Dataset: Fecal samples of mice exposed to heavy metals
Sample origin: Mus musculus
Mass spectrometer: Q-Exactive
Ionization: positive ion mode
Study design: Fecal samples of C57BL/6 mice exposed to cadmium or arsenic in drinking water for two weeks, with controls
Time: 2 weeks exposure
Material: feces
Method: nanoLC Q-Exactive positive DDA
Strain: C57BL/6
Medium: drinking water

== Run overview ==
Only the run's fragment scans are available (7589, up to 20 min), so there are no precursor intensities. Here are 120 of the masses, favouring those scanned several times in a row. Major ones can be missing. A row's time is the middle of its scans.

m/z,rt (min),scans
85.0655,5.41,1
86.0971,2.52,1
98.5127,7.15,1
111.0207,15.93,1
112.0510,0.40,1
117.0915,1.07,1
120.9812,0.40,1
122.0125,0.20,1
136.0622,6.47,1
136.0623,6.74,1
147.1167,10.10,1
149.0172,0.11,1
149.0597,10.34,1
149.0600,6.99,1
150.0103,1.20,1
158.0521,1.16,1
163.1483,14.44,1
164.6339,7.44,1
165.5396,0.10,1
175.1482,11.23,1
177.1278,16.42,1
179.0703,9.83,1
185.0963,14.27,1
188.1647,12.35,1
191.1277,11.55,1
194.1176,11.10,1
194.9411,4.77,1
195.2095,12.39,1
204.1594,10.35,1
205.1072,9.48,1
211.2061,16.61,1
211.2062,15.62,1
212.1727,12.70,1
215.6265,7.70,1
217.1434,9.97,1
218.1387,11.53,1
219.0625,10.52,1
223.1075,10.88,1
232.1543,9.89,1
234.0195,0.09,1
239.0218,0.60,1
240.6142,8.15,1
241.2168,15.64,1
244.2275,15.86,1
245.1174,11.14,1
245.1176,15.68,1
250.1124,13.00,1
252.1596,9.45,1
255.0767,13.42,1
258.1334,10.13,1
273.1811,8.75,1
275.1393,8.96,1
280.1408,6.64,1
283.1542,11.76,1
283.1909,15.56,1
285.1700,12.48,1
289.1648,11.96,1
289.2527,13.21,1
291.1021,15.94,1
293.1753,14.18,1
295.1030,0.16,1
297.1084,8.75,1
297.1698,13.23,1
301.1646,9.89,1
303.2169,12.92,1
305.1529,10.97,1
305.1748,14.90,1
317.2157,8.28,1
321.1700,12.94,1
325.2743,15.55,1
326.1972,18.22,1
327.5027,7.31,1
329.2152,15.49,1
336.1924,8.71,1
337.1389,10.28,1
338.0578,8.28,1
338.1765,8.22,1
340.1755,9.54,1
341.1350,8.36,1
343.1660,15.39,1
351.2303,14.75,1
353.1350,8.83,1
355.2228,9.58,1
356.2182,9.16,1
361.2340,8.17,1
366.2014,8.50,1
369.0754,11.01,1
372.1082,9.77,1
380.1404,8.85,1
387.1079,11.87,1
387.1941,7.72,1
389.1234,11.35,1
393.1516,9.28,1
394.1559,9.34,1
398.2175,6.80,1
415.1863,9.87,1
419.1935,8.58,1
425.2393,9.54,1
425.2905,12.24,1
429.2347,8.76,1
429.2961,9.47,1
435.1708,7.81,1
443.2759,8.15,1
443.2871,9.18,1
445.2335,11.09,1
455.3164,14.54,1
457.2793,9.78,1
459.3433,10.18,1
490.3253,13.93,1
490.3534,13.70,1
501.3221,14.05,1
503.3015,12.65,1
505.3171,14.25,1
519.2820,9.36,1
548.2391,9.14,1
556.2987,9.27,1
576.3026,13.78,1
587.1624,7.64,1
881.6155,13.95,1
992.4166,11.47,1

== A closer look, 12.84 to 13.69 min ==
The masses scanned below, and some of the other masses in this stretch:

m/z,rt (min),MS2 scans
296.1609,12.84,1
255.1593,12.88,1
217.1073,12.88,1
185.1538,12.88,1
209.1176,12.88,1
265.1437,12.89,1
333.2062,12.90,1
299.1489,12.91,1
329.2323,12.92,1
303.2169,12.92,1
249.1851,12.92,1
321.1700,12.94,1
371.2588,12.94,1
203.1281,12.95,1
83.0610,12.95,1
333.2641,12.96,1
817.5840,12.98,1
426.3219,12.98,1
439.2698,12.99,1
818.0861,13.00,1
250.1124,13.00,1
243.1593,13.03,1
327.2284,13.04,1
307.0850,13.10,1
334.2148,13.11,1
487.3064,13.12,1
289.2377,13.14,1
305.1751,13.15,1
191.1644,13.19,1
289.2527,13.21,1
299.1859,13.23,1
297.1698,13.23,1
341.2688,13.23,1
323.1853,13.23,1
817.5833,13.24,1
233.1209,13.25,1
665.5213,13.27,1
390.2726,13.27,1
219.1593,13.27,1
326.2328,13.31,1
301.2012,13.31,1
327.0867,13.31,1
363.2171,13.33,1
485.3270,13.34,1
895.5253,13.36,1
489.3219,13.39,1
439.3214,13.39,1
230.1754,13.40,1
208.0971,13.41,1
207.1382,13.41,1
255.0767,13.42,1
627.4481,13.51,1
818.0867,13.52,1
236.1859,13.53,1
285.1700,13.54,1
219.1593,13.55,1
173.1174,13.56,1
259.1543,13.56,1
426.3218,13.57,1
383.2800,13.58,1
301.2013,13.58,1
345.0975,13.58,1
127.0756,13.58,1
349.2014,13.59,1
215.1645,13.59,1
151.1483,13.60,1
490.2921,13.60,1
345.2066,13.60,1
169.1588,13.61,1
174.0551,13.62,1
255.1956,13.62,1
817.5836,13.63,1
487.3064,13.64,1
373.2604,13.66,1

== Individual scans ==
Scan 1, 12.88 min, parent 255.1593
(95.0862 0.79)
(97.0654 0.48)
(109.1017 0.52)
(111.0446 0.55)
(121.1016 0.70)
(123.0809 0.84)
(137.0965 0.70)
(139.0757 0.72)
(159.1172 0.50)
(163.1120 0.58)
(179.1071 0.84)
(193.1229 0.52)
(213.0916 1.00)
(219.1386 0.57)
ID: Composition C14H23O4+; not identified further. Estimated probability 1.00.
Peak formulas, by exact mass:
- 95.0862 C7H11+
- 97.0654 C6H9O+
- 109.1017 C8H13+
- 111.0446 C6H7O2+
- 121.1016 C9H13+
- 123.0809 C8H11O+
- 137.0965 C9H13O+
- 139.0757 C8H11O2+
- 159.1172 C12H15+
- 163.1120 C11H15O+
- 179.1071 C11H15O2+
- 193.1229 C12H17O2+
- 219.1386 C14H19O2+

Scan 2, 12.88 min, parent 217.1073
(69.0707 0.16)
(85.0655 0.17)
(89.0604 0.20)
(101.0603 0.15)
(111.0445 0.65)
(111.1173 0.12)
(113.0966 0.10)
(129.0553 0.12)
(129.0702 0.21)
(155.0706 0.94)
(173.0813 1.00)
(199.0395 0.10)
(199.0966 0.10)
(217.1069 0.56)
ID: C10H17O5+; most likely C10H16O5 as [M+H]+. No structure assigned. Estimated probability 0.71.
Peak formulas, by exact mass:
- 69.0707 C5H9+
- 85.0655 C5H9O+
- 89.0604 C4H9O2+
- 101.0603 C5H9O2+
- 111.0445 C6H7O2+
- 111.1173 C8H15+
- 113.0966 C7H13O+
- 129.0553 C6H9O3+
- 155.0706 C8H11O3+
- 173.0813 C8H13O4+
- 199.0966 C10H15O4+
- 217.1069 C10H17O5+ precursor

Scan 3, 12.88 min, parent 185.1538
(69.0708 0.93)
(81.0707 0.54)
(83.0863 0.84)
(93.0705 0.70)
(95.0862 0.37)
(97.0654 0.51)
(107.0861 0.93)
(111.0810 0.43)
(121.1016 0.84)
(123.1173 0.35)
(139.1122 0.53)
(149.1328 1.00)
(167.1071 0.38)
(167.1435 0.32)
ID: Tentatively delta-Undecalactone, CCCCCCC1CCCC(=O)O1 or a related isomer (C11H20O2, [M+H]+). Estimated probability 0.60.
Peak formulas, by exact mass:
- 69.0708 C5H9+
- 81.0707 C6H9+
- 83.0863 C6H11+
- 93.0705 C7H9+
- 95.0862 C7H11+
- 97.0654 C6H9O+
- 107.0861 C8H11+
- 111.0810 C7H11O+
- 121.1016 C9H13+
- 123.1173 C9H15+
- 139.1122 C9H15O+
- 149.1328 C11H17+
- 167.1435 C11H19O+
Possible structures for C11H20O2 [M+H]+ (probability):
- delta-Undecalactone, CCCCCCC1CCCC(=O)O1 0.25
- CCCCCCC1(C)CCC(=O)O1 0.04
- something else 0.71

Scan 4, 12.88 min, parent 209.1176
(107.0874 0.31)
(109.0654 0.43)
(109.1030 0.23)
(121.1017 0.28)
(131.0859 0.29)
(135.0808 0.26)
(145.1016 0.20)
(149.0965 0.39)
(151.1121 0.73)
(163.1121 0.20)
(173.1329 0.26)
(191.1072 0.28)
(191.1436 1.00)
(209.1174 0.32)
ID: Composition C12H17O3+; not identified further. Estimated probability 0.99.
Peak formulas, by exact mass:
- 109.0654 C7H9O+
- 121.1017 C9H13+
- 131.0859 C10H11+
- 135.0808 C9H11O+
- 145.1016 C11H13+
- 149.0965 C10H13O+
- 151.1121 C10H15O+
- 163.1121 C11H15O+
- 191.1072 C12H15O2+
- 209.1174 C12H17O3+ precursor

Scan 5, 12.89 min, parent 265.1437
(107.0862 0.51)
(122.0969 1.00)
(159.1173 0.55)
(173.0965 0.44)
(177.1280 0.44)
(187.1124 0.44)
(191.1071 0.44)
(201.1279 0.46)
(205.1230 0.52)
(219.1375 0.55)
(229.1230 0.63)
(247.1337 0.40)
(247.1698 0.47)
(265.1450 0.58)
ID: Composition C15H21O4+; not identified further. Estimated probability 1.00.
Peak formulas, by exact mass:
- 107.0862 C8H11+
- 159.1173 C12H15+
- 173.0965 C12H13O+
- 177.1280 C12H17O+
- 187.1124 C13H15O+
- 191.1071 C12H15O2+
- 201.1279 C14H17O+
- 205.1230 C13H17O2+
- 229.1230 C15H17O2+
- 247.1337 C15H19O3+
- 265.1450 C15H21O4+ precursor

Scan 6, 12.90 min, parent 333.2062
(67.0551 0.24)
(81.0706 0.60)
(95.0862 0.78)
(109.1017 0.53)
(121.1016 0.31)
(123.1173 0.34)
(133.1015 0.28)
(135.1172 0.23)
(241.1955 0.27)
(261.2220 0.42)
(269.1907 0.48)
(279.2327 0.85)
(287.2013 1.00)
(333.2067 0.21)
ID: C20H29O4+; most likely C20H28O4 as [M+H]+. No structure assigned. Estimated probability 0.80.
Peak formulas, by exact mass:
- 67.0551 C5H7+
- 81.0706 C6H9+
- 95.0862 C7H11+
- 109.1017 C8H13+
- 121.1016 C9H13+
- 123.1173 C9H15+
- 133.1015 C10H13+
- 135.1172 C10H15+
- 241.1955 C18H25+
- 261.2220 C18H29O+
- 269.1907 C19H25O+
- 287.2013 C19H27O2+
- 333.2067 C20H29O4+ precursor
Possible structures for C20H28O4 [M+H]+ (probability):
- Gibberellin A12, C=C1CC23CC1CCC2C1(C)CCCC(C)(C(=O)O)C1C3C(=O)O 0.09
- pinusolidic acid, C=C1CCC2C(C)(C(=O)O)CCCC2(C)C1CCC1=CCOC1=O 0.03
- something else 0.88

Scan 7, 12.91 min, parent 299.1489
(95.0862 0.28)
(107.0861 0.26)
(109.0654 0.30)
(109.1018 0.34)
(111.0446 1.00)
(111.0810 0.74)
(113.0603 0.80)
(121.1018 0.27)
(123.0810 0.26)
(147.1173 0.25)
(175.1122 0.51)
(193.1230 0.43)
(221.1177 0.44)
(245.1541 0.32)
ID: C15H23O6+; most likely C15H22O6 as [M+H]+. No structure assigned. Estimated probability 0.75.
Peak formulas, by exact mass:
- 95.0862 C7H11+
- 107.0861 C8H11+
- 109.0654 C7H9O+
- 109.1018 C8H13+
- 111.0446 C6H7O2+
- 111.0810 C7H11O+
- 113.0603 C6H9O2+
- 121.1018 C9H13+
- 123.0810 C8H11O+
- 147.1173 C11H15+
- 175.1122 C12H15O+
- 193.1230 C12H17O2+
- 221.1177 C13H17O3+

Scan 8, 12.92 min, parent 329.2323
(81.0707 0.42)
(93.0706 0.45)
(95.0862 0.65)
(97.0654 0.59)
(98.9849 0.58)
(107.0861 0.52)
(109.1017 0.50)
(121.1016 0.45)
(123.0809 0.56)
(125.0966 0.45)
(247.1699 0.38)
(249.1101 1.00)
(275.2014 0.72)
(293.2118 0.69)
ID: Composition C18H33O5+; not identified further. Estimated probability 0.94.
Peak formulas, by exact mass:
- 81.0707 C6H9+
- 93.0706 C7H9+
- 95.0862 C7H11+
- 97.0654 C6H9O+
- 107.0861 C8H11+
- 109.1017 C8H13+
- 121.1016 C9H13+
- 123.0809 C8H11O+
- 125.0966 C8H13O+
- 247.1699 C16H23O2+
- 275.2014 C18H27O2+
- 293.2118 C18H29O3+

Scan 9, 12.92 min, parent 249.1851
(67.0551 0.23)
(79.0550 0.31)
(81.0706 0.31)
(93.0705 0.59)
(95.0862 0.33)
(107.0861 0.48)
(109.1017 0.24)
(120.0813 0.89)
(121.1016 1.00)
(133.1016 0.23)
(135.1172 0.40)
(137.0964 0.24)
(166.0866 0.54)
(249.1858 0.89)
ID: Small ions: 135.1172 C10H15+, 133.1016 C10H13+, 121.1016 C9H13+, 109.1017 C8H13+, 107.0861 C8H11+, 95.0862 C7H11+, 93.0705 C7H9+, 81.0706 C6H9+, 79.0550 C6H7+, 67.0551 C5H7+. No formula scored well. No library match.

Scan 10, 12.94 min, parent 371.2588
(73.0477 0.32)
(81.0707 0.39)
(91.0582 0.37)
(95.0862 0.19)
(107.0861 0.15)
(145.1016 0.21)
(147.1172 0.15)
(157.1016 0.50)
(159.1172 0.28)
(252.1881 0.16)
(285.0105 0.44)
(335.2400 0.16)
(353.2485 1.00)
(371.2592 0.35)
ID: C24H35O3+; most likely C24H38O5 as [M+H-2H2O]+. No structure assigned. Estimated probability 0.74. Likely class: Steroids and steroid derivatives.
Peak formulas, by exact mass:
- 81.0707 C6H9+
- 95.0862 C7H11+
- 107.0861 C8H11+
- 145.1016 C11H13+
- 147.1172 C11H15+
- 157.1016 C12H13+
- 159.1172 C12H15+
- 252.1881 C19H24+•
- 335.2400 C24H31O+
- 353.2485 C24H33O2+
- 371.2592 C24H35O3+ precursor

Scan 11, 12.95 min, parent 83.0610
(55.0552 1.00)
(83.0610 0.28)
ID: C4H7N2+; most likely C4H6N2 as [M+H]+. No structure assigned.

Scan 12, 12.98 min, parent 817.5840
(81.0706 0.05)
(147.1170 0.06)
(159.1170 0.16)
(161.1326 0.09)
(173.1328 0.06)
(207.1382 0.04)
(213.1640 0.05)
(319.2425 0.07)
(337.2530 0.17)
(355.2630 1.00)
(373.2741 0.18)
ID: Composition C48H81O10+; not identified further.

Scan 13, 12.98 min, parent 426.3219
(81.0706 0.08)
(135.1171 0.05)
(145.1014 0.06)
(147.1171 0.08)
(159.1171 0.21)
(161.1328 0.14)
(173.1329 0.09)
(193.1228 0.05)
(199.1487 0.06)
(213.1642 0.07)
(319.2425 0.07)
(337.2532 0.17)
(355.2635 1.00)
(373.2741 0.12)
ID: Likely Muricholic acid, CC(CCC(=O)O)C1CCC2C3C(O)C(O)C4CC(O)CCC4(C)C3CCC12C (C24H40O5, [M+NH4]+). Estimated probability 0.73. Likely class: Steroids and steroid derivatives.
Peak formulas, by exact mass:
- 81.0706 C6H9+
- 135.1171 C10H15+
- 145.1014 C11H13+
- 147.1171 C11H15+
- 159.1171 C12H15+
- 161.1328 C12H17+
- 173.1329 C13H17+
- 193.1228 C12H17O2+
- 199.1487 C15H19+
- 213.1642 C16H21+
- 337.2532 C24H33O+
- 355.2635 C24H35O2+
- 373.2741 C24H37O3+
Possible structures for C24H40O5 [M+NH4]+ (probability):
- Muricholic acid, CC(CCC(=O)O)C1CCC2C3C(O)C(O)C4CC(O)CCC4(C)C3CCC12C 0.73
- CC(CCC(=O)O)C1CCC2C3C(O)CC4CC(O)CCC4(C)C3C(O)CC12C 0.05
- something else 0.22

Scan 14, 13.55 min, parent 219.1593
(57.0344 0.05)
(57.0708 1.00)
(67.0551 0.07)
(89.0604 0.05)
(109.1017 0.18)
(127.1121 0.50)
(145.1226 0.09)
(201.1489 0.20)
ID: [M+H]+ of MG 8:0, C11H22O4; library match, given at the level the spectrum supports. The spectrum gives chain length, not branching or attachment site. Belongs to monoacylglycerol.
Peak formulas, by exact mass:
- 57.0344 C3H5O+
- 57.0708 C4H9+
- 67.0551 C5H7+
- 89.0604 C4H9O2+
- 109.1017 C8H13+
- 127.1121 C8H15O+
- 145.1226 C8H17O2+
- 201.1489 C11H21O3+

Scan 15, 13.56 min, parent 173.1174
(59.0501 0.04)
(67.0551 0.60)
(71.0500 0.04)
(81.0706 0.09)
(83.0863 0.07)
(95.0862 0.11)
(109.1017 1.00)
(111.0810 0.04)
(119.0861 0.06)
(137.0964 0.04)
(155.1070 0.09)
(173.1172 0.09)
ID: C9H17O3+; most likely C9H16O3 as [M+H]+. No structure assigned. Estimated probability 0.95.
Peak formulas, by exact mass:
- 59.0501 C3H7O+
- 67.0551 C5H7+
- 71.0500 C4H7O+
- 81.0706 C6H9+
- 83.0863 C6H11+
- 95.0862 C7H11+
- 109.1017 C8H13+
- 111.0810 C7H11O+
- 119.0861 C9H11+
- 137.0964 C9H13O+
- 155.1070 C9H15O2+
- 173.1172 C9H17O3+ precursor

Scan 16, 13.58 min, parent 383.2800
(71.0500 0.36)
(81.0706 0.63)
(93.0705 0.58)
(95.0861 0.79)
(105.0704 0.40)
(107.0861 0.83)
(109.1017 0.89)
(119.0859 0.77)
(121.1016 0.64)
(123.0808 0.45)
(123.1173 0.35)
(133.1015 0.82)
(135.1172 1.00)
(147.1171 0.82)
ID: C22H39O5+; most likely C22H38O5 as [M+H]+. No structure assigned. Estimated probability 0.94. Likely class: Prenol lipids.
Peak formulas, by exact mass:
- 71.0500 C4H7O+
- 81.0706 C6H9+
- 93.0705 C7H9+
- 95.0861 C7H11+
- 105.0704 C8H9+
- 107.0861 C8H11+
- 109.1017 C8H13+
- 119.0859 C9H11+
- 121.1016 C9H13+
- 123.0808 C8H11O+
- 123.1173 C9H15+
- 133.1015 C10H13+
- 135.1172 C10H15+
- 147.1171 C11H15+

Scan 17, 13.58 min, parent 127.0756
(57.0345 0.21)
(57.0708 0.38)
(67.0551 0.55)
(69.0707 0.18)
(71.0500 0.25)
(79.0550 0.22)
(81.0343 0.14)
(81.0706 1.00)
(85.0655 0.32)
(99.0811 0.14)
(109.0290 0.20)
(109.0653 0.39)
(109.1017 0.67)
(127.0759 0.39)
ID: C7H11O2+; most likely C7H10O2 as [M+H]+. No structure assigned. Estimated probability 0.85.
Peak formulas, by exact mass:
- 57.0345 C3H5O+
- 57.0708 C4H9+
- 67.0551 C5H7+
- 69.0707 C5H9+
- 71.0500 C4H7O+
- 79.0550 C6H7+
- 81.0343 C5H5O+
- 81.0706 C6H9+
- 85.0655 C5H9O+
- 99.0811 C6H11O+
- 109.0653 C7H9O+
- 127.0759 C7H11O2+ precursor

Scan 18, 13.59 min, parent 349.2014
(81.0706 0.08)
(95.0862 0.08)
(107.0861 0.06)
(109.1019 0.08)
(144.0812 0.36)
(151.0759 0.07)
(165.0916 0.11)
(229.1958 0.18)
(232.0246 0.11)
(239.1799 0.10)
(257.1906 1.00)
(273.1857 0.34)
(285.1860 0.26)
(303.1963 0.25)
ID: C20H29O5+; most likely C20H28O5 as [M+H]+. No structure assigned. Estimated probability 0.81.
Peak formulas, by exact mass:
- 81.0706 C6H9+
- 95.0862 C7H11+
- 107.0861 C8H11+
- 109.1019 C8H13+
- 151.0759 C9H11O2+
- 165.0916 C10H13O2+
- 229.1958 C17H25+
- 239.1799 C18H23+
- 257.1906 C18H25O+
- 273.1857 C18H25O2+
- 285.1860 C19H25O2+
- 303.1963 C19H27O3+

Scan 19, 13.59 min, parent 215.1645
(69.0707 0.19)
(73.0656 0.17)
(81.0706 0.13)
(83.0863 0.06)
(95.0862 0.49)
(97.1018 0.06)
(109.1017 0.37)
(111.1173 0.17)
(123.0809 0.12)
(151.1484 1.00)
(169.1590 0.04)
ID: C12H23O3+; most likely C12H22O3 as [M+H]+. No structure assigned. Estimated probability 0.98.
Peak formulas, by exact mass:
- 69.0707 C5H9+
- 73.0656 C4H9O+
- 81.0706 C6H9+
- 83.0863 C6H11+
- 95.0862 C7H11+
- 97.1018 C7H13+
- 109.1017 C8H13+
- 111.1173 C8H15+
- 151.1484 C11H19+
- 169.1590 C11H21O+

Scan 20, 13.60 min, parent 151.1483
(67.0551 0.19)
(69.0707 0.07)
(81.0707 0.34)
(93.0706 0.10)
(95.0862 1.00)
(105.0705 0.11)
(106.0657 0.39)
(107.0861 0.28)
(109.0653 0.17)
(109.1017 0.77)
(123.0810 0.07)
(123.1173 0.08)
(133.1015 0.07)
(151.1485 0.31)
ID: Composition C11H19+; not identified further. Estimated probability 1.00.
Peak formulas, by exact mass:
- 67.0551 C5H7+
- 69.0707 C5H9+
- 81.0707 C6H9+
- 93.0706 C7H9+
- 95.0862 C7H11+
- 107.0861 C8H11+
- 109.1017 C8H13+
- 123.1173 C9H15+
- 151.1485 C11H19+ precursor

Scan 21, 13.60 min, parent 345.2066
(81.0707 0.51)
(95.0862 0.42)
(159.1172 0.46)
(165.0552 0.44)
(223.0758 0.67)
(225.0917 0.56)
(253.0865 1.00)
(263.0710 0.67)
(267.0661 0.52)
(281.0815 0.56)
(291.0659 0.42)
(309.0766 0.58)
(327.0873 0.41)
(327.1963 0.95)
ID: Composition C21H29O4+; not identified further.

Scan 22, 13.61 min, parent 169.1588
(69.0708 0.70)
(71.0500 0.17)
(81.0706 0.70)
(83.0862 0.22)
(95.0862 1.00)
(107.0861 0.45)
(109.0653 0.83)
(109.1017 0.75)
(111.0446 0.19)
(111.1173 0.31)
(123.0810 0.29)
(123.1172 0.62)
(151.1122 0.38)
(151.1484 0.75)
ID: C11H21O+; most likely C11H20O as [M+H]+. No structure assigned. Estimated probability 0.88.
Peak formulas, by exact mass:
- 69.0708 C5H9+
- 71.0500 C4H7O+
- 81.0706 C6H9+
- 83.0862 C6H11+
- 95.0862 C7H11+
- 107.0861 C8H11+
- 109.1017 C8H13+
- 111.1173 C8H15+
- 123.1172 C9H15+
- 151.1484 C11H19+
Possible structures for C11H20O [M+H]+ (probability):
- 4,8-Dimethylnona-3,7-dien-2-ol, CC(C)=CCCC(C)=CC(C)O 0.09
- 5,7-dimethylnon-5-en-2-one, CCC(C)C=C(C)CCC(C)=O 0.07
- 6,8-dimethylnon-5-en-2-one, CC(=O)CCC=C(C)CC(C)C 0.06
- 5-methyldec-5-en-2-one, CCCCC=C(C)CCC(C)=O 0.06
- something else 0.72

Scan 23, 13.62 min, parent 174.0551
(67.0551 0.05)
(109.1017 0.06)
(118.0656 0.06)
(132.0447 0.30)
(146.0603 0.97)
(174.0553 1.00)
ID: Composition C10H8NO2+; not identified further. Estimated probability 1.00. Likely class: Indoles and derivatives.
Peak formulas, by exact mass:
- 118.0656 C8H8N+
- 132.0447 C8H6NO+
- 146.0603 C9H8NO+
- 174.0553 C10H8NO2+ precursor

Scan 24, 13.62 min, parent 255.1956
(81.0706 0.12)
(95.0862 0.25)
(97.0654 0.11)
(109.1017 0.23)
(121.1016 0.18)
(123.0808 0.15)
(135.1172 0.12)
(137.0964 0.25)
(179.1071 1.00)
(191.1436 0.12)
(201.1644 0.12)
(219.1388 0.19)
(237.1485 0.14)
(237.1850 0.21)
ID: C15H27O3+; most likely C15H26O3 as [M+H]+. No structure assigned. Estimated probability 0.83.
Peak formulas, by exact mass:
- 81.0706 C6H9+
- 95.0862 C7H11+
- 97.0654 C6H9O+
- 109.1017 C8H13+
- 121.1016 C9H13+
- 123.0808 C8H11O+
- 135.1172 C10H15+
- 137.0964 C9H13O+
- 191.1436 C13H19O+
- 201.1644 C15H21+
- 237.1850 C15H25O2+

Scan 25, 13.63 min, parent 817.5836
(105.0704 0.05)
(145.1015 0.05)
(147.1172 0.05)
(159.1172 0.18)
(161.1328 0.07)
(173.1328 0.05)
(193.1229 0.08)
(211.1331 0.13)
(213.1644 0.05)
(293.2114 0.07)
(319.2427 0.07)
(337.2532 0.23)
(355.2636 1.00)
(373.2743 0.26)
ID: Composition C48H81O10+; not identified further. Estimated probability 1.00. Likely class: Steroids and steroid derivatives.
Peak formulas, by exact mass:
- 105.0704 C8H9+
- 145.1015 C11H13+
- 147.1172 C11H15+
- 159.1172 C12H15+
- 161.1328 C12H17+
- 173.1328 C13H17+
- 193.1229 C12H17O2+
- 211.1331 C12H19O3+
- 213.1644 C16H21+
- 293.2114 C18H29O3+
- 319.2427 C24H31+
- 337.2532 C24H33O+
- 355.2636 C24H35O2+
- 373.2743 C24H37O3+

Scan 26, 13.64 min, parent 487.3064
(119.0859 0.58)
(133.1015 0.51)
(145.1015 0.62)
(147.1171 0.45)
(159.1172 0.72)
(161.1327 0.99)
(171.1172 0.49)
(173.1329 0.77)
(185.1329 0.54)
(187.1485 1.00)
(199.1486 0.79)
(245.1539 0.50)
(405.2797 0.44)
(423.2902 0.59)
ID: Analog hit: ilexgeninA | CC1CCC2(C(=O)O)CCC3(C)C(=CCC4C5(C)CCC(O)C(C)(C(=O)O)C5CCC43C)C2C1(C)O | [M+H]+ | delta -16.0313 | -CH4. Formula C29H42O6, [M+H]+. The scaffold is a hypothesis.
Peak formulas, by exact mass:
- 119.0859 C9H11+
- 133.1015 C10H13+
- 145.1015 C11H13+
- 147.1171 C11H15+
- 159.1172 C12H15+
- 161.1327 C12H17+
- 171.1172 C13H15+
- 173.1329 C13H17+
- 185.1329 C14H17+
- 187.1485 C14H19+
- 199.1486 C15H19+
- 405.2797 C28H37O2+
- 423.2902 C28H39O3+

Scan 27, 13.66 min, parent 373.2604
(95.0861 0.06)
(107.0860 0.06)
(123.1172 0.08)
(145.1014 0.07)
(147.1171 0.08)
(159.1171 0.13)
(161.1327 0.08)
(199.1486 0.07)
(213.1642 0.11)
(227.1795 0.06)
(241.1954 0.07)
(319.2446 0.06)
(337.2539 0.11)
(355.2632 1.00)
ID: Best ion formula, uncertain: C20H37O6+. Another ion of the same compound would help confirm this. Much of the strong signal is not assigned to this ion.

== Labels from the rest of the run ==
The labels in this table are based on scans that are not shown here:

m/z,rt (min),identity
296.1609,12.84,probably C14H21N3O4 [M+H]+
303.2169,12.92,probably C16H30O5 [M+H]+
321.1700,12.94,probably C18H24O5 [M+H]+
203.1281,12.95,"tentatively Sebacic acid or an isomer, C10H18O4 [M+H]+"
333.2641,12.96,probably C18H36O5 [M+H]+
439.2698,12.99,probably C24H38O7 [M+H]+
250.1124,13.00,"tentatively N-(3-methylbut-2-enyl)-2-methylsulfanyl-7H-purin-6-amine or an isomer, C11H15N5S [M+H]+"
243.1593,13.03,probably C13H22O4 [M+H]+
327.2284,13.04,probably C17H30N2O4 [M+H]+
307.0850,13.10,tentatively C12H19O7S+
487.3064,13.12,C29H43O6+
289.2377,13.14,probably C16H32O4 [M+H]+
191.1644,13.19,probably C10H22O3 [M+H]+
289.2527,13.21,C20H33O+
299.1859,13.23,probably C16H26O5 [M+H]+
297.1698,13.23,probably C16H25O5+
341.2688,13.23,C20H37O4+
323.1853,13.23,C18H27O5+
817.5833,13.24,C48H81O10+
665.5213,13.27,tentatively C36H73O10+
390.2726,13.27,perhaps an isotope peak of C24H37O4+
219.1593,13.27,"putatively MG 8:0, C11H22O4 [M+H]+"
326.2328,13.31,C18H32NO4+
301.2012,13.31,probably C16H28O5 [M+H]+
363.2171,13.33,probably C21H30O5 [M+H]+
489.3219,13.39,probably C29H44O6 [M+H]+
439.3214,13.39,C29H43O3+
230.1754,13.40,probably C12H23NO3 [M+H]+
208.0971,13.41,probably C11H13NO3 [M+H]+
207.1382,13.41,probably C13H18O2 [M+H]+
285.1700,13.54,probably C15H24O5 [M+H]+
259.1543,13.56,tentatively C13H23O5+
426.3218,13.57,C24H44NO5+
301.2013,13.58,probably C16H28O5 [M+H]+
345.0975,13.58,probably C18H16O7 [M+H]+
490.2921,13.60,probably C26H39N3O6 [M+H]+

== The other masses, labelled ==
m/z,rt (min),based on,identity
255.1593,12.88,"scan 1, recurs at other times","C14H23O4+ (perhaps background, or a peak's tail)"
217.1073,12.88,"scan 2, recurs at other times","probably C10H16O5 [M+H]+ (perhaps background, or a peak's tail)"
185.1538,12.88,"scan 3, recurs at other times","tentatively delta-Undecalactone or an isomer, C11H20O2 [M+H]+ (perhaps background, or a peak's tail)"
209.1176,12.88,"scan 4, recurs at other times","C12H17O3+ (perhaps background, or a peak's tail)"
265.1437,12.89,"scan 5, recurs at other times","C15H21O4+ (perhaps background, or a peak's tail)"
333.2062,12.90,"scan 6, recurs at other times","probably C20H28O4 [M+H]+ (perhaps background, or a peak's tail)"
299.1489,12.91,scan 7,probably C15H22O6 [M+H]+
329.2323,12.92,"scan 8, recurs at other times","C18H33O5+ (perhaps background, or a peak's tail)"
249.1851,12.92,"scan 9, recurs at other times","unknown (perhaps background, or a peak's tail)"
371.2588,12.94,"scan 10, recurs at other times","probably C24H38O5 [M+H-2H2O]+ (perhaps background, or a peak's tail)"
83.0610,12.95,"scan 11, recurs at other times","probably C4H6N2 [M+H]+ (perhaps background, or a peak's tail)"
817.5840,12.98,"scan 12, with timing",probably [2M+H]+ of the molecule that gives 426.3219 (likely Muricholic acid)
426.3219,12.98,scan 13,"likely Muricholic acid, C24H40O5 [M+NH4]+"
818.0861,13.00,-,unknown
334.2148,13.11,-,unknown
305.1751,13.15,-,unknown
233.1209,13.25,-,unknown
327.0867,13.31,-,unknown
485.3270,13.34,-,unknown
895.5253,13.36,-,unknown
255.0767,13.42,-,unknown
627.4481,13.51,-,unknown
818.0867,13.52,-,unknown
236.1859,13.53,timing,probably [M+NH4]+ of the molecule that gives 219.1593 (putatively MG 8:0)
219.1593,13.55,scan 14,"putatively MG 8:0, C11H22O4 [M+H]+"
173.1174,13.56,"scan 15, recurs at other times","probably C9H16O3 [M+H]+ (perhaps background, or a peak's tail)"
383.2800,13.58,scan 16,probably C22H38O5 [M+H]+
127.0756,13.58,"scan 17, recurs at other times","probably C7H10O2 [M+H]+ (perhaps background, or a peak's tail)"
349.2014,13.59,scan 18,probably C20H28O5 [M+H]+
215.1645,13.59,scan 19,probably C12H22O3 [M+H]+
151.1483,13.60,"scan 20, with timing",probably [M+H-H2O]+ of the molecule that gives 169.1588 (C11H20O)
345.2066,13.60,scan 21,probably C21H29O4+
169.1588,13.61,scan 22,probably C11H20O [M+H]+
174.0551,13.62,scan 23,C10H8NO2+
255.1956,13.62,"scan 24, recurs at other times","probably C15H26O3 [M+H]+ (perhaps background, or a peak's tail)"
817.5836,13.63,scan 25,C48H81O10+
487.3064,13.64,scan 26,probably C29H42O6 [M+H]+
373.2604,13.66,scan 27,tentatively C20H37O6+ (the spectrum may be mixed)

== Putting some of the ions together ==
- At 12.98 min, 2 masses probably come from one molecule, likely Muricholic acid (C24H40O5): 426.3219 [M+NH4]+ and 817.5840 [2M+H]+.
- At 13.55 min, 2 masses probably come from one molecule, putatively MG 8:0 (C11H22O4): 219.1593 [M+H]+ and 236.1859 [M+NH4]+.
- At 13.61 min, 2 masses probably come from one molecule, C11H20O: 169.1588 [M+H]+ and 151.1483 [M+H-H2O]+.